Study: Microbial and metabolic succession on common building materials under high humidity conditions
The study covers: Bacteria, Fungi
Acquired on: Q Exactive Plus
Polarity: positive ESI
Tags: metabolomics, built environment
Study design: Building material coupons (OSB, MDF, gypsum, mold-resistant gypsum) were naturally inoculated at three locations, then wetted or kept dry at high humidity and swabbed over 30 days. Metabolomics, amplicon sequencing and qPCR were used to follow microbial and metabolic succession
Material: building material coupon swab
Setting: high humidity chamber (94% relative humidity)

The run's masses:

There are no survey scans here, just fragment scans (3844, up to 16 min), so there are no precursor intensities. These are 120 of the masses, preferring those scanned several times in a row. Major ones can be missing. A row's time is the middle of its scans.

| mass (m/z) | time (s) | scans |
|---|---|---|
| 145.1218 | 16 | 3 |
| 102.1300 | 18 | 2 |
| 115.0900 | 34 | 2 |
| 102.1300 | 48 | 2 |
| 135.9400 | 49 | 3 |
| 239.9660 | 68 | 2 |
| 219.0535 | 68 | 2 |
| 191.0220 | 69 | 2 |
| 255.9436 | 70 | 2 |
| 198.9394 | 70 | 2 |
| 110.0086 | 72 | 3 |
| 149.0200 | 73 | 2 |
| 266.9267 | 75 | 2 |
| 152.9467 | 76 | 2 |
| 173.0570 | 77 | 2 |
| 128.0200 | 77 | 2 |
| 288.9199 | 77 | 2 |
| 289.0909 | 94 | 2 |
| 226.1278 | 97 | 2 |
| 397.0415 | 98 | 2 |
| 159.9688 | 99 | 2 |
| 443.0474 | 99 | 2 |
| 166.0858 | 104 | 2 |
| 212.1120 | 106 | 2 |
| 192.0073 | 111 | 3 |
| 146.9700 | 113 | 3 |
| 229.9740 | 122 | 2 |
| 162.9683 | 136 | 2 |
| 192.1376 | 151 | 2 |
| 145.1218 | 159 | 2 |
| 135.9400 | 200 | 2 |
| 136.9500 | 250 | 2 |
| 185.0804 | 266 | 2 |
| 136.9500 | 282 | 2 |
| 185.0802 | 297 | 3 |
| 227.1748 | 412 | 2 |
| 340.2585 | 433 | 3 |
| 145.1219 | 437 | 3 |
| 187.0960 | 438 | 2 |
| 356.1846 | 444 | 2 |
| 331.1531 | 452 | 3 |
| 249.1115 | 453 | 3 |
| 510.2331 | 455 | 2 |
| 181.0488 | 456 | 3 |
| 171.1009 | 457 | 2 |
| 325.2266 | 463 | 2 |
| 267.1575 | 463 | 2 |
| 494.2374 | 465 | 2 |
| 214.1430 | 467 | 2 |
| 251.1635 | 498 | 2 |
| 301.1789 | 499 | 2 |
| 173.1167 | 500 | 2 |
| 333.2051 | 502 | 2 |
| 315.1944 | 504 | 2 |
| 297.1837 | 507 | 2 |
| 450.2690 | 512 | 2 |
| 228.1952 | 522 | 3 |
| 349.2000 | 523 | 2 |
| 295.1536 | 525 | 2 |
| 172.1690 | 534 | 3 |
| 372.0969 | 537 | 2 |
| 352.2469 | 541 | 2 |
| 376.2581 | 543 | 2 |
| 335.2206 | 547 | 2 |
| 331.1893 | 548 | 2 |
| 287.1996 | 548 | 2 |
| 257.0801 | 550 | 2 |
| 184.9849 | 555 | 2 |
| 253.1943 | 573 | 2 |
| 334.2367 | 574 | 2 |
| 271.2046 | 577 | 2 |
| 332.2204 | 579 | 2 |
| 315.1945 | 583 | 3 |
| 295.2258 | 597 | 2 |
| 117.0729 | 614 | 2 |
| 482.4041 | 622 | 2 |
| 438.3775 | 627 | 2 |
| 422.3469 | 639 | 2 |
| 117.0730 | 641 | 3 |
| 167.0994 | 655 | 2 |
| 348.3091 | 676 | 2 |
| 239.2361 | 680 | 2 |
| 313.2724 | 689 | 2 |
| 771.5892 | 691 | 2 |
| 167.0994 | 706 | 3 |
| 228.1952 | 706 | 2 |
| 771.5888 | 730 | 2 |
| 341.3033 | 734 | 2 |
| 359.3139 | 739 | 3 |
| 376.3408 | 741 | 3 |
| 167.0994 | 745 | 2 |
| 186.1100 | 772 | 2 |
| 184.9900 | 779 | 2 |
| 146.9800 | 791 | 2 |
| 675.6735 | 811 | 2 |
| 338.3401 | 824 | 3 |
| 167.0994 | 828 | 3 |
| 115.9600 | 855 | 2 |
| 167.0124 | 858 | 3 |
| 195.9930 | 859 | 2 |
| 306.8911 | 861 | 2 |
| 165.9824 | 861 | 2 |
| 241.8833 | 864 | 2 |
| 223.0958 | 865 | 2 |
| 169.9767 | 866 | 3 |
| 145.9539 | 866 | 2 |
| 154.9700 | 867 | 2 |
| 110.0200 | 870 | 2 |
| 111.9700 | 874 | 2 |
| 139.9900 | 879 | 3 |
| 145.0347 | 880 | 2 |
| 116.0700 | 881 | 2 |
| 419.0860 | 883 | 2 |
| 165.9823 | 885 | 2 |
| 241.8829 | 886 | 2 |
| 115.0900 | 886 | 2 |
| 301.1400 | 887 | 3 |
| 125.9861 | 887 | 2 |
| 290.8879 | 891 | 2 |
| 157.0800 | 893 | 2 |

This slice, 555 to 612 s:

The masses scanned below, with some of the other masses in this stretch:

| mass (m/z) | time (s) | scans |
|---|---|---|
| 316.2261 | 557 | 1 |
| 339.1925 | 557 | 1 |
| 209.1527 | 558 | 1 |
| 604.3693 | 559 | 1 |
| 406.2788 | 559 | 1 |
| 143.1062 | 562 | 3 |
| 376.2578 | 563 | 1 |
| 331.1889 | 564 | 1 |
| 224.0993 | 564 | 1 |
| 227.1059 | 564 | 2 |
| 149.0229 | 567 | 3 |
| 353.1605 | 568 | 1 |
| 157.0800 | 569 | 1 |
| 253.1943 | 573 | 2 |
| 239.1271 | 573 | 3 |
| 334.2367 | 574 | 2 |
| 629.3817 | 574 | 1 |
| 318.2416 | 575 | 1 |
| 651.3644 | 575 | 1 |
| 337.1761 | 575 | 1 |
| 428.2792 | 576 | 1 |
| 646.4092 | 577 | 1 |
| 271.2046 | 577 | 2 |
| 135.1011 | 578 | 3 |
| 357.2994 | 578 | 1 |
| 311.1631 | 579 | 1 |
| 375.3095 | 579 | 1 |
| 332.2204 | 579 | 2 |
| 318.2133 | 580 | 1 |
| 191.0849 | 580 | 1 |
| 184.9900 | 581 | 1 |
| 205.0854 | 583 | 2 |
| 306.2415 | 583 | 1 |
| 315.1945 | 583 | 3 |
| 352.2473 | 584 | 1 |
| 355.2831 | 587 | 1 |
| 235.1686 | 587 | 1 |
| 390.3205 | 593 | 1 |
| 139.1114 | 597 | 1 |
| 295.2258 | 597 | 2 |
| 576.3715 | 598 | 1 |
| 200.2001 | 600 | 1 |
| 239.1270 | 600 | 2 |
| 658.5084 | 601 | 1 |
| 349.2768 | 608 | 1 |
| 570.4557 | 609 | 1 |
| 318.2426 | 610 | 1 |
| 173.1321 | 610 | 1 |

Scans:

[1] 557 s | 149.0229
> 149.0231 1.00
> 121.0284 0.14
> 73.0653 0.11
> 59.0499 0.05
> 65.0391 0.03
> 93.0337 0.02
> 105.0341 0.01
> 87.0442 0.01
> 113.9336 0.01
Ion formula C8H5O3+; adduct and structure open. May be an in-source fragment. Confidence 1.00.
Peak assignments:
149.0231 = C8H5O3+ (precursor)
121.0284 = C7H5O2+ loss of CO
105.0341 = C7H5O+ loss of CO2
93.0337 = C6H5O+ loss of C2O2
65.0391 = C5H5+ loss of C3O3

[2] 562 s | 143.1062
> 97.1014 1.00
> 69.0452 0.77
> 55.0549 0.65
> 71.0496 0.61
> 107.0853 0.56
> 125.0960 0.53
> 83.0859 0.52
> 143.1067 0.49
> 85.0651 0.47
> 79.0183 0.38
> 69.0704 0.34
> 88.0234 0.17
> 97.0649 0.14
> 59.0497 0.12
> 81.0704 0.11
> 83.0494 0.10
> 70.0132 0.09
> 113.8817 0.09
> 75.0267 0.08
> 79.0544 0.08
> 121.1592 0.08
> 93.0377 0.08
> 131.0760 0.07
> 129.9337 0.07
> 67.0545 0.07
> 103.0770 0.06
C8H15O2+; most likely C8H14O2 as [M+H]+. No structure assigned. Confidence 0.97.
Peak assignments:
143.1067 = C8H15O2+ (precursor)
125.0960 = C8H13O+ loss of H2O
107.0853 = C8H11+ loss of 2 H2O
97.1014 = C7H13+ loss of CH2O2
97.0649 = C6H9O+ loss of C2H6O
85.0651 = C5H9O+ loss of C3H6O
83.0859 = C6H11+ loss of C2H4O2
83.0494 = C5H7O+ loss of C3H8O
81.0704 = C6H9+ loss of C2H6O2
79.0544 = C6H7+
71.0496 = C4H7O+ loss of C4H8O
69.0704 = C5H9+ loss of C3H6O2
67.0545 = C5H7+ loss of C3H8O2
59.0497 = C3H7O+ loss of C5H8O
55.0549 = C4H7+ loss of C4H8O2
Structure candidates for C8H14O2 [M+H]+, most likely first:
CCCC1CCCC(=O)O1: 0.15
Cyclohexyl acetate, CC(=O)OC1CCCCC1: 0.07
hex-2-enyl acetate, CCCC=CCOC(C)=O: 0.03
not listed: 0.75

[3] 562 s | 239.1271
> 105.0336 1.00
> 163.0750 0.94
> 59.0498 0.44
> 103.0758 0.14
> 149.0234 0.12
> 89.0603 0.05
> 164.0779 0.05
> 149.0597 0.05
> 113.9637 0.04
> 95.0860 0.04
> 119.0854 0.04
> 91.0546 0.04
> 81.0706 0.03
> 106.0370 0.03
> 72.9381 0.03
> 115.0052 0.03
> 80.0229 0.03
C13H19O4+; most likely C13H18O4 as [M+H]+. No structure assigned. Confidence 0.99.
Peak assignments:
163.0750 = C10H11O2+ loss of C3H8O2
149.0597 = C9H9O2+ loss of C4H10O2
105.0336 = C7H5O+
103.0758 = C5H11O2+
95.0860 = C7H11+
89.0603 = C4H9O2+
59.0498 = C3H7O+
Structure candidates for C13H18O4 [M+H]+, most likely first:
2-[2-(2-methoxyethoxy)ethoxy]-1-phenylethanone, COCCOCCOCC(=O)c1ccccc1: 0.14
1-(2-hydroxypropoxy)propan-2-yl benzoate, CC(O)COCC(C)OC(=O)c1ccccc1: 0.09
not listed: 0.77

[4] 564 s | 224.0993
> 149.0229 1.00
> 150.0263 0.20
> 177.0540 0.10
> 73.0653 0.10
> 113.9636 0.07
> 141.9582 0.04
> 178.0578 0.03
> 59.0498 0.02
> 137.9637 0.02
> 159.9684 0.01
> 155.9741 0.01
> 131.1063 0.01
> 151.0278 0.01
C12H15O4+; most likely C12H14O4 as [M+H]+. No structure assigned. What was isolated is the M+1 isotope of that ion. Confidence 0.78.

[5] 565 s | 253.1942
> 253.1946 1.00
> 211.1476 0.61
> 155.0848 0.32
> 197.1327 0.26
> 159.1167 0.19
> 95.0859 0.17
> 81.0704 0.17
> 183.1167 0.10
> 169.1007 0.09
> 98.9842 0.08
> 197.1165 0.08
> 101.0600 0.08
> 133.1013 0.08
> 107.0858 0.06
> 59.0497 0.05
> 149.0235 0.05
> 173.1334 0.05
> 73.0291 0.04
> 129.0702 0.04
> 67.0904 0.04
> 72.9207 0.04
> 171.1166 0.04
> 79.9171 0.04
Ion formula C19H25+; adduct and structure open. Confidence 1.00.
Peak assignments:
253.1946 = C19H25+ (precursor)
211.1476 = C16H19+ loss of C3H6
197.1327 = C15H17+ loss of C4H8
183.1167 = C14H15+ loss of C5H10
173.1334 = C13H17+ loss of C6H8
171.1166 = C13H15+ loss of C6H10
169.1007 = C13H13+ loss of C6H12
159.1167 = C12H15+ loss of C7H10
155.0848 = C12H11+ loss of C7H14
133.1013 = C10H13+
129.0702 = C10H9+
107.0858 = C8H11+
95.0859 = C7H11+
81.0704 = C6H9+

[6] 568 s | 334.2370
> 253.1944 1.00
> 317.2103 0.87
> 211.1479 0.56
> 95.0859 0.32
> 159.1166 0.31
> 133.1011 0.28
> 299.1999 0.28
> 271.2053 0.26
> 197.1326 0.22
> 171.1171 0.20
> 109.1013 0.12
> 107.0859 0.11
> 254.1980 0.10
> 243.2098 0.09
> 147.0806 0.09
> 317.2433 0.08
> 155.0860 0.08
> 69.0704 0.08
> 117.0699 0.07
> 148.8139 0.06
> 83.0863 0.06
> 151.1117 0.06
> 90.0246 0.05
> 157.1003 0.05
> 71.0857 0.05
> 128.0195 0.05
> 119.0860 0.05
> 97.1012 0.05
Ion formula C20H32NO3+; adduct and structure open. Confidence 1.00.
Peak assignments:
317.2103 = C20H29O3+ loss of NH3
299.1999 = C20H27O2+ loss of H2O + NH3
271.2053 = C19H27O+ loss of CH5NO2
253.1944 = C19H25+
243.2098 = C18H27+ loss of C2H5NO3
171.1171 = C13H15+
159.1166 = C12H15+
157.1003 = C12H13+
155.0860 = C12H11+
151.1117 = C10H15O+
147.0806 = C10H11O+
133.1011 = C10H13+
119.0860 = C9H11+
117.0699 = C9H9+
109.1013 = C8H13+
107.0859 = C8H11+
97.1012 = C7H13+
95.0859 = C7H11+
83.0863 = C6H11+
71.0857 = C5H11+
69.0704 = C5H9+

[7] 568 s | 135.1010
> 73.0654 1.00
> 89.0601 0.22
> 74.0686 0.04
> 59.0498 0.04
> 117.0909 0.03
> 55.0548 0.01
Ion formula C6H15O3+; adduct and structure open. Confidence 1.00. Class: Organooxygen compounds.
Peak assignments:
89.0601 = C4H9O2+ loss of C2H6O
73.0654 = C4H9O+ loss of C2H6O2

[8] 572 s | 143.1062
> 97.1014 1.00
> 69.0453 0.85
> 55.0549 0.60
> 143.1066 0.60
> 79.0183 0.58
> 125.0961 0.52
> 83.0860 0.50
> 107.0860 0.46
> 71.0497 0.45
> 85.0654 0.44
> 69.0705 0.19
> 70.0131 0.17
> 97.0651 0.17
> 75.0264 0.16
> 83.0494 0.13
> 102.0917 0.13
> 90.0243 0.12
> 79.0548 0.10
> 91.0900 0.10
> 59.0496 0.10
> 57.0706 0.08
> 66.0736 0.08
C8H15O2+; most likely C8H14O2 as [M+H]+. No structure assigned. Confidence 0.96.
Peak assignments:
143.1066 = C8H15O2+ (precursor)
125.0961 = C8H13O+ loss of H2O
107.0860 = C8H11+ loss of 2 H2O
97.1014 = C7H13+ loss of CH2O2
97.0651 = C6H9O+ loss of C2H6O
85.0654 = C5H9O+ loss of C3H6O
83.0860 = C6H11+ loss of C2H4O2
83.0494 = C5H7O+ loss of C3H8O
79.0548 = C6H7+
71.0497 = C4H7O+ loss of C4H8O
69.0705 = C5H9+ loss of C3H6O2
59.0496 = C3H7O+ loss of C5H8O
57.0706 = C4H9+ loss of C4H6O2
55.0549 = C4H7+ loss of C4H8O2
Structure candidates for C8H14O2 [M+H]+, most likely first:
CCCC1CCCC(=O)O1: 0.15
Cyclohexyl acetate, CC(=O)OC1CCCCC1: 0.07
hex-2-enyl acetate, CCCC=CCOC(C)=O: 0.03
not listed: 0.75

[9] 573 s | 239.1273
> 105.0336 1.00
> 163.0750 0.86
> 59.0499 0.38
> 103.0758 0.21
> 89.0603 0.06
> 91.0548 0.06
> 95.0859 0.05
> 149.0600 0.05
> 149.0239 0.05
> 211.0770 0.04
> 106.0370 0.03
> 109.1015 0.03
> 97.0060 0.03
C13H19O4+; most likely C13H18O4 as [M+H]+. No structure assigned. Confidence 0.99.
Peak assignments:
163.0750 = C10H11O2+ loss of C3H8O2
149.0600 = C9H9O2+ loss of C4H10O2
105.0336 = C7H5O+
103.0758 = C5H11O2+
95.0859 = C7H11+
91.0548 = C7H7+
89.0603 = C4H9O2+
59.0499 = C3H7O+
Structure candidates for C13H18O4 [M+H]+, most likely first:
2-[2-(2-methoxyethoxy)ethoxy]-1-phenylethanone, COCCOCCOCC(=O)c1ccccc1: 0.14
1-(2-hydroxypropoxy)propan-2-yl benzoate, CC(O)COCC(C)OC(=O)c1ccccc1: 0.09
not listed: 0.77

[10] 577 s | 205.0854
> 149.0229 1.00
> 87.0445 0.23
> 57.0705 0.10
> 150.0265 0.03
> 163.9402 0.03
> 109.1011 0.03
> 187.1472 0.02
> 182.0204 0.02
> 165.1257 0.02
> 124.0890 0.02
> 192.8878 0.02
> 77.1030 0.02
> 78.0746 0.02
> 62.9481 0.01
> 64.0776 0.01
Ion formula C12H13O3+; adduct and structure open. Confidence 1.00.
Peak assignments:
149.0229 = C8H5O3+ loss of C4H8
87.0445 = C4H7O2+
57.0705 = C4H9+

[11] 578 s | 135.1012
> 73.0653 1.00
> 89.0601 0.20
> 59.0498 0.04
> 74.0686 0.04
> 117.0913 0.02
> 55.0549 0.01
Ion formula C6H15O3+; adduct and structure open. Confidence 1.00. Class: Organooxygen compounds.
Peak assignments:
89.0601 = C4H9O2+ loss of C2H6O
73.0653 = C4H9O+ loss of C2H6O2

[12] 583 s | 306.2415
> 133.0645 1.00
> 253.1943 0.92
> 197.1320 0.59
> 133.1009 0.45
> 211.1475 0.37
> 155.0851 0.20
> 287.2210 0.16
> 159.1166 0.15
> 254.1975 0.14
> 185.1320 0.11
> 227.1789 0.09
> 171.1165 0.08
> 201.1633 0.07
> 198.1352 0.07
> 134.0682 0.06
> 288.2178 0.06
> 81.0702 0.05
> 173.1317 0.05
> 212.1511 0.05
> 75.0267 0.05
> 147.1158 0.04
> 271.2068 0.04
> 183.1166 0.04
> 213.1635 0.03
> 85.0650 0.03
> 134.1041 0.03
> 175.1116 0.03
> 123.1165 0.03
C19H32NO2+; most likely C19H28O2 as [M+NH4]+. No structure assigned. Confidence 0.97.
Peak assignments:
271.2068 = C19H27O+ loss of H2O + NH3
253.1943 = C19H25+ loss of 2 H2O + NH3
227.1789 = C17H23+
211.1475 = C16H19+
201.1633 = C15H21+
173.1317 = C13H17+
159.1166 = C12H15+
155.0851 = C12H11+
147.1158 = C11H15+
133.1009 = C10H13+
133.0645 = C9H9O+
81.0702 = C6H9+

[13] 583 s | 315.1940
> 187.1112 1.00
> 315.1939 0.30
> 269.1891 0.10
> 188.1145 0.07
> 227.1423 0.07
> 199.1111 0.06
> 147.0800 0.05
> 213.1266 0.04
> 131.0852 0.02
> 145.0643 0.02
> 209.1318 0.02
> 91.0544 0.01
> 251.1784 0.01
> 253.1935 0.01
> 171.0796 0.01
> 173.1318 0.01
C20H26O3, seen as [M+H]+. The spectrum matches 1,4a-dimethyl-9-oxo-7-propan-2-yl-3,4,10,10a-tetrahydro-2H-phenanthrene-1-carboxylic acid, CC(C)c1ccc2c(c1)C(=O)CC1C(C)(C(=O)O)CCCC21C (MSI level 2). Belongs to Prenol lipids.
Peak assignments:
315.1939 = C20H27O3+ (precursor)
269.1891 = C19H25O+ loss of CH2O2
251.1784 = C19H23+ loss of CH2O2 + H2O
227.1423 = C16H19O+ loss of C4H8O2
213.1266 = C15H17O+
209.1318 = C16H17+
199.1111 = C14H15O+
187.1112 = C13H15O+
173.1318 = C13H17+
171.0796 = C12H11O+
147.0800 = C10H11O+
145.0643 = C10H9O+
131.0852 = C10H11+

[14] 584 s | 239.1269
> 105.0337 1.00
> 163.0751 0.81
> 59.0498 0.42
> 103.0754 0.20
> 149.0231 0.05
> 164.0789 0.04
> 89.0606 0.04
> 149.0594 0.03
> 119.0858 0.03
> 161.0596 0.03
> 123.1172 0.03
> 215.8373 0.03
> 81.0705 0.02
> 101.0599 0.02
C13H19O4+; most likely C13H18O4 as [M+H]+. No structure assigned. Confidence 0.99.
Peak assignments:
163.0751 = C10H11O2+ loss of C3H8O2
105.0337 = C7H5O+
103.0754 = C5H11O2+
59.0498 = C3H7O+
Structure candidates for C13H18O4 [M+H]+, most likely first:
2-[2-(2-methoxyethoxy)ethoxy]-1-phenylethanone, COCCOCCOCC(=O)c1ccccc1: 0.14
1-(2-hydroxypropoxy)propan-2-yl benzoate, CC(O)COCC(C)OC(=O)c1ccccc1: 0.09
not listed: 0.77

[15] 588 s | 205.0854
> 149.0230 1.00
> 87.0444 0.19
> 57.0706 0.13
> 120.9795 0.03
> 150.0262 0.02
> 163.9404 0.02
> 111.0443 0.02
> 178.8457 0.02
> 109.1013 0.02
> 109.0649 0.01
Ion formula C12H13O3+; adduct and structure open. Confidence 1.00.
Peak assignments:
149.0230 = C8H5O3+ loss of C4H8
87.0444 = C4H7O2+
57.0706 = C4H9+

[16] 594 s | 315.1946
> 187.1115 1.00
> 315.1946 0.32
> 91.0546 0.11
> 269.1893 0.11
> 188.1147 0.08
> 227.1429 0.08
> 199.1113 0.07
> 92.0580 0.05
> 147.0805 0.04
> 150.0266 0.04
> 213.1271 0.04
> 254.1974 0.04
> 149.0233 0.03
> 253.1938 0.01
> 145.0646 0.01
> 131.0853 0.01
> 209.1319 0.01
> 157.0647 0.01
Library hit: 1,4a-dimethyl-9-oxo-7-propan-2-yl-3,4,10,10a-tetrahydro-2H-phenanthrene-1-carboxylic acid; C20H26O3; [M+H]+; c1(C(C)C)ccc2c(c1)C(=O)CC1C(C)(C(=O)O)CCCC21C. Class: Lipids and lipid-like molecules > Prenol lipids.
Peak assignments:
315.1946 = C20H27O3+ (precursor)
269.1893 = C19H25O+ loss of CH2O2
227.1429 = C16H19O+ loss of C4H8O2
213.1271 = C15H17O+
209.1319 = C16H17+
199.1113 = C14H15O+
187.1115 = C13H15O+
147.0805 = C10H11O+
145.0646 = C10H9O+
131.0853 = C10H11+

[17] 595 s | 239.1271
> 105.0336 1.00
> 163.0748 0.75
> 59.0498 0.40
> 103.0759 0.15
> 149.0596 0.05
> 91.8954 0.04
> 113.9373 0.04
C13H19O4+; most likely C13H18O4 as [M+H]+. No structure assigned. Confidence 0.99.
Peak assignments:
163.0748 = C10H11O2+ loss of C3H8O2
149.0596 = C9H9O2+ loss of C4H10O2
105.0336 = C7H5O+
103.0759 = C5H11O2+
59.0498 = C3H7O+
Structure candidates for C13H18O4 [M+H]+, most likely first:
2-[2-(2-methoxyethoxy)ethoxy]-1-phenylethanone, COCCOCCOCC(=O)c1ccccc1: 0.14
1-(2-hydroxypropoxy)propan-2-yl benzoate, CC(O)COCC(C)OC(=O)c1ccccc1: 0.09
not listed: 0.77

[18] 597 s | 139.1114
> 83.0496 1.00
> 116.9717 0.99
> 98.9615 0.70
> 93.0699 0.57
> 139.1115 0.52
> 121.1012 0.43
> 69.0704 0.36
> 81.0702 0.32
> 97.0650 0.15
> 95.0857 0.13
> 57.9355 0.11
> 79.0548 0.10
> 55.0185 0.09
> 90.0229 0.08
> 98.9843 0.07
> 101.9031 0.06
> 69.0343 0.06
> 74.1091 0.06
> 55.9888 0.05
Ion formula C9H15O+; adduct and structure open. Confidence 1.00.
Peak assignments:
139.1115 = C9H15O+ (precursor)
121.1012 = C9H13+ loss of H2O
97.0650 = C6H9O+ loss of C3H6
95.0857 = C7H11+ loss of C2H4O
93.0699 = C7H9+ loss of C2H6O
83.0496 = C5H7O+ loss of C4H8
81.0702 = C6H9+ loss of C3H6O
79.0548 = C6H7+ loss of C3H8O
69.0704 = C5H9+ loss of C4H6O
69.0343 = C4H5O+ loss of C5H10
55.0185 = C3H3O+ loss of C6H12
Structure candidates for C9H14O [M+H]+, most likely first:
2,4-Nonadienal, CCCCC=CC=CC=O: 0.15
Isophorone, CC1=CC(=O)CC(C)(C)C1: 0.10
CC(C)C1C=CC(=O)CC1: 0.04
not listed: 0.71

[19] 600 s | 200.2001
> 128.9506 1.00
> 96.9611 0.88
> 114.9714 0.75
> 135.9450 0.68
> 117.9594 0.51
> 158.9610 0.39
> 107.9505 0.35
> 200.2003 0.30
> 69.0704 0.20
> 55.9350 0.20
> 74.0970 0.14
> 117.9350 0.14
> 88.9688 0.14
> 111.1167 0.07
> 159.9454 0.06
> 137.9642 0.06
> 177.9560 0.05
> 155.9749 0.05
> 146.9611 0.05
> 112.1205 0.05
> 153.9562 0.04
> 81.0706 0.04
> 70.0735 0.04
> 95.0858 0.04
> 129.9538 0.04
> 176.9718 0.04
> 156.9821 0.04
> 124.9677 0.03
C12H26NO+; most likely C12H25NO as [M+H]+. No structure assigned. Some main peaks are unassigned, so the spectrum may be mixed.

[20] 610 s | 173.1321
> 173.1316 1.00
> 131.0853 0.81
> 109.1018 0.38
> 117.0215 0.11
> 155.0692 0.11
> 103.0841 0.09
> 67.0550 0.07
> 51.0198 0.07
Ion formula C13H17+; adduct and structure open. Confidence 0.98.
Peak assignments:
173.1316 = C13H17+ (precursor)
131.0853 = C10H11+ loss of C3H6
109.1018 = C8H13+ loss of C5H4
67.0550 = C5H7+

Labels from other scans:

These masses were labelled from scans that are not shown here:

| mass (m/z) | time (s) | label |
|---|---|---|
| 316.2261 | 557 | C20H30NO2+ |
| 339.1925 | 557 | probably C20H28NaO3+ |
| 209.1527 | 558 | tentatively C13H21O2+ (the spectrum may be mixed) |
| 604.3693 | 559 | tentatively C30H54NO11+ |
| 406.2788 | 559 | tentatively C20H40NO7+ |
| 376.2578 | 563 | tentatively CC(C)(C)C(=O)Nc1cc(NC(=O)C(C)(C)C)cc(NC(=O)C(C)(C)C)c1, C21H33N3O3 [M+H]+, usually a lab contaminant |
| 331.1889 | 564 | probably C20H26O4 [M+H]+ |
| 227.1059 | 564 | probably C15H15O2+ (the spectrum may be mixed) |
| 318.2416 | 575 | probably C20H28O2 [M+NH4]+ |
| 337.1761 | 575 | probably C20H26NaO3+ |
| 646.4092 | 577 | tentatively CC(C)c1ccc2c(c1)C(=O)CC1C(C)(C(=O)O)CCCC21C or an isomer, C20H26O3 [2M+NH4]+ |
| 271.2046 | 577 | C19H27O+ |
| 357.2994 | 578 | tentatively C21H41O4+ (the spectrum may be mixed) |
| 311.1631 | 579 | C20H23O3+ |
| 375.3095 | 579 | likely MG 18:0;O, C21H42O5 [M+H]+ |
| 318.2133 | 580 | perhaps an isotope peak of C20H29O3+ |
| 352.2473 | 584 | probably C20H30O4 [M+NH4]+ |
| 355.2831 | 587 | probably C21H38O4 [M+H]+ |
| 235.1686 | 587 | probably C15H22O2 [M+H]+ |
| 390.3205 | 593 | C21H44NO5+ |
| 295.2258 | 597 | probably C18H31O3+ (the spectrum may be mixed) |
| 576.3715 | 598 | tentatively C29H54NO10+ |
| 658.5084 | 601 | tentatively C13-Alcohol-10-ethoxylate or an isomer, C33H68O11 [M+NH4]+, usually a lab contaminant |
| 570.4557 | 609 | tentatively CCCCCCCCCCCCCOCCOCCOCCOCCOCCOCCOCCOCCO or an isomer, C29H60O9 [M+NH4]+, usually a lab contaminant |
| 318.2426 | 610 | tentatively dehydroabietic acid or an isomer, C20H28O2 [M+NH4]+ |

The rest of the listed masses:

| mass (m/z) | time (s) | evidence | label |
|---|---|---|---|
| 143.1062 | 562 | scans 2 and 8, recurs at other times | probably C8H14O2 [M+H]+ (perhaps background, or a peak's tail) |
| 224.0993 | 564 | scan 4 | perhaps an isotope peak of C12H15O4+ |
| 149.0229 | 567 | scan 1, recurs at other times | C8H5O3+ (perhaps background, or a peak's tail) |
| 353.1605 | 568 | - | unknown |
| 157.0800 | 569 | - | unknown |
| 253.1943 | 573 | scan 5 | C19H25+ |
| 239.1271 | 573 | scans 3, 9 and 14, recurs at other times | probably C13H18O4 [M+H]+ (perhaps background, or a peak's tail) |
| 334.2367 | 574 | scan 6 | C20H32NO3+ |
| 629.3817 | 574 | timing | probably [2M+H]+ of the molecule that gives 646.4092 (tentatively CC(C)c1ccc2c(c1)C(=O)CC1C(C)(C(=O)O)CCCC21C or an isomer) |
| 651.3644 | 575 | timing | probably [2M+Na]+ of the molecule that gives 646.4092 (tentatively CC(C)c1ccc2c(c1)C(=O)CC1C(C)(C(=O)O)CCCC21C or an isomer) |
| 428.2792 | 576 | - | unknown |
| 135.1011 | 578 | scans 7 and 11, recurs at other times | C6H15O3+ (perhaps background, or a peak's tail) |
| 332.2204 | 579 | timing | probably [M+NH4]+ of the molecule that gives 315.1945 (C20H26O3) |
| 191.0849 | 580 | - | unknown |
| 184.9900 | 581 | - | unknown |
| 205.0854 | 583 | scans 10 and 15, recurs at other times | C12H13O3+ (perhaps background, or a peak's tail) |
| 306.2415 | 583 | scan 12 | probably C19H28O2 [M+NH4]+ |
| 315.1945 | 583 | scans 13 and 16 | putatively 1,4a-dimethyl-9-oxo-7-propan-2-yl-3,4,10,10a-tetrahydro-2H-phenanthrene-1-carboxylic acid, C20H26O3 [M+H]+ |
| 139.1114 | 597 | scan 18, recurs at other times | C9H15O+ (perhaps background, or a peak's tail) |
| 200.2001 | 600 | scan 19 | probably C12H25NO [M+H]+ (the spectrum may be mixed) |
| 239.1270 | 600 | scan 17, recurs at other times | probably C13H18O4 [M+H]+ (perhaps background, or a peak's tail) |
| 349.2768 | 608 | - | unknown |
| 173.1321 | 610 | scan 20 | C13H17+ |

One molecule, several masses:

- At 577 s, 3 masses probably come from one molecule, tentatively CC(C)c1ccc2c(c1)C(=O)CC1C(C)(C(=O)O)CCCC21C or an isomer (C20H26O3): 646.4092 [2M+NH4]+, 629.3817 [2M+H]+ and 651.3644 [2M+Na]+.
- At 583 s, 2 masses probably come from one molecule, putatively 1,4a-dimethyl-9-oxo-7-propan-2-yl-3,4,10,10a-tetrahydro-2H-phenanthrene-1-carboxylic acid (C20H26O3): 315.1945 [M+H]+ and 332.2204 [M+NH4]+.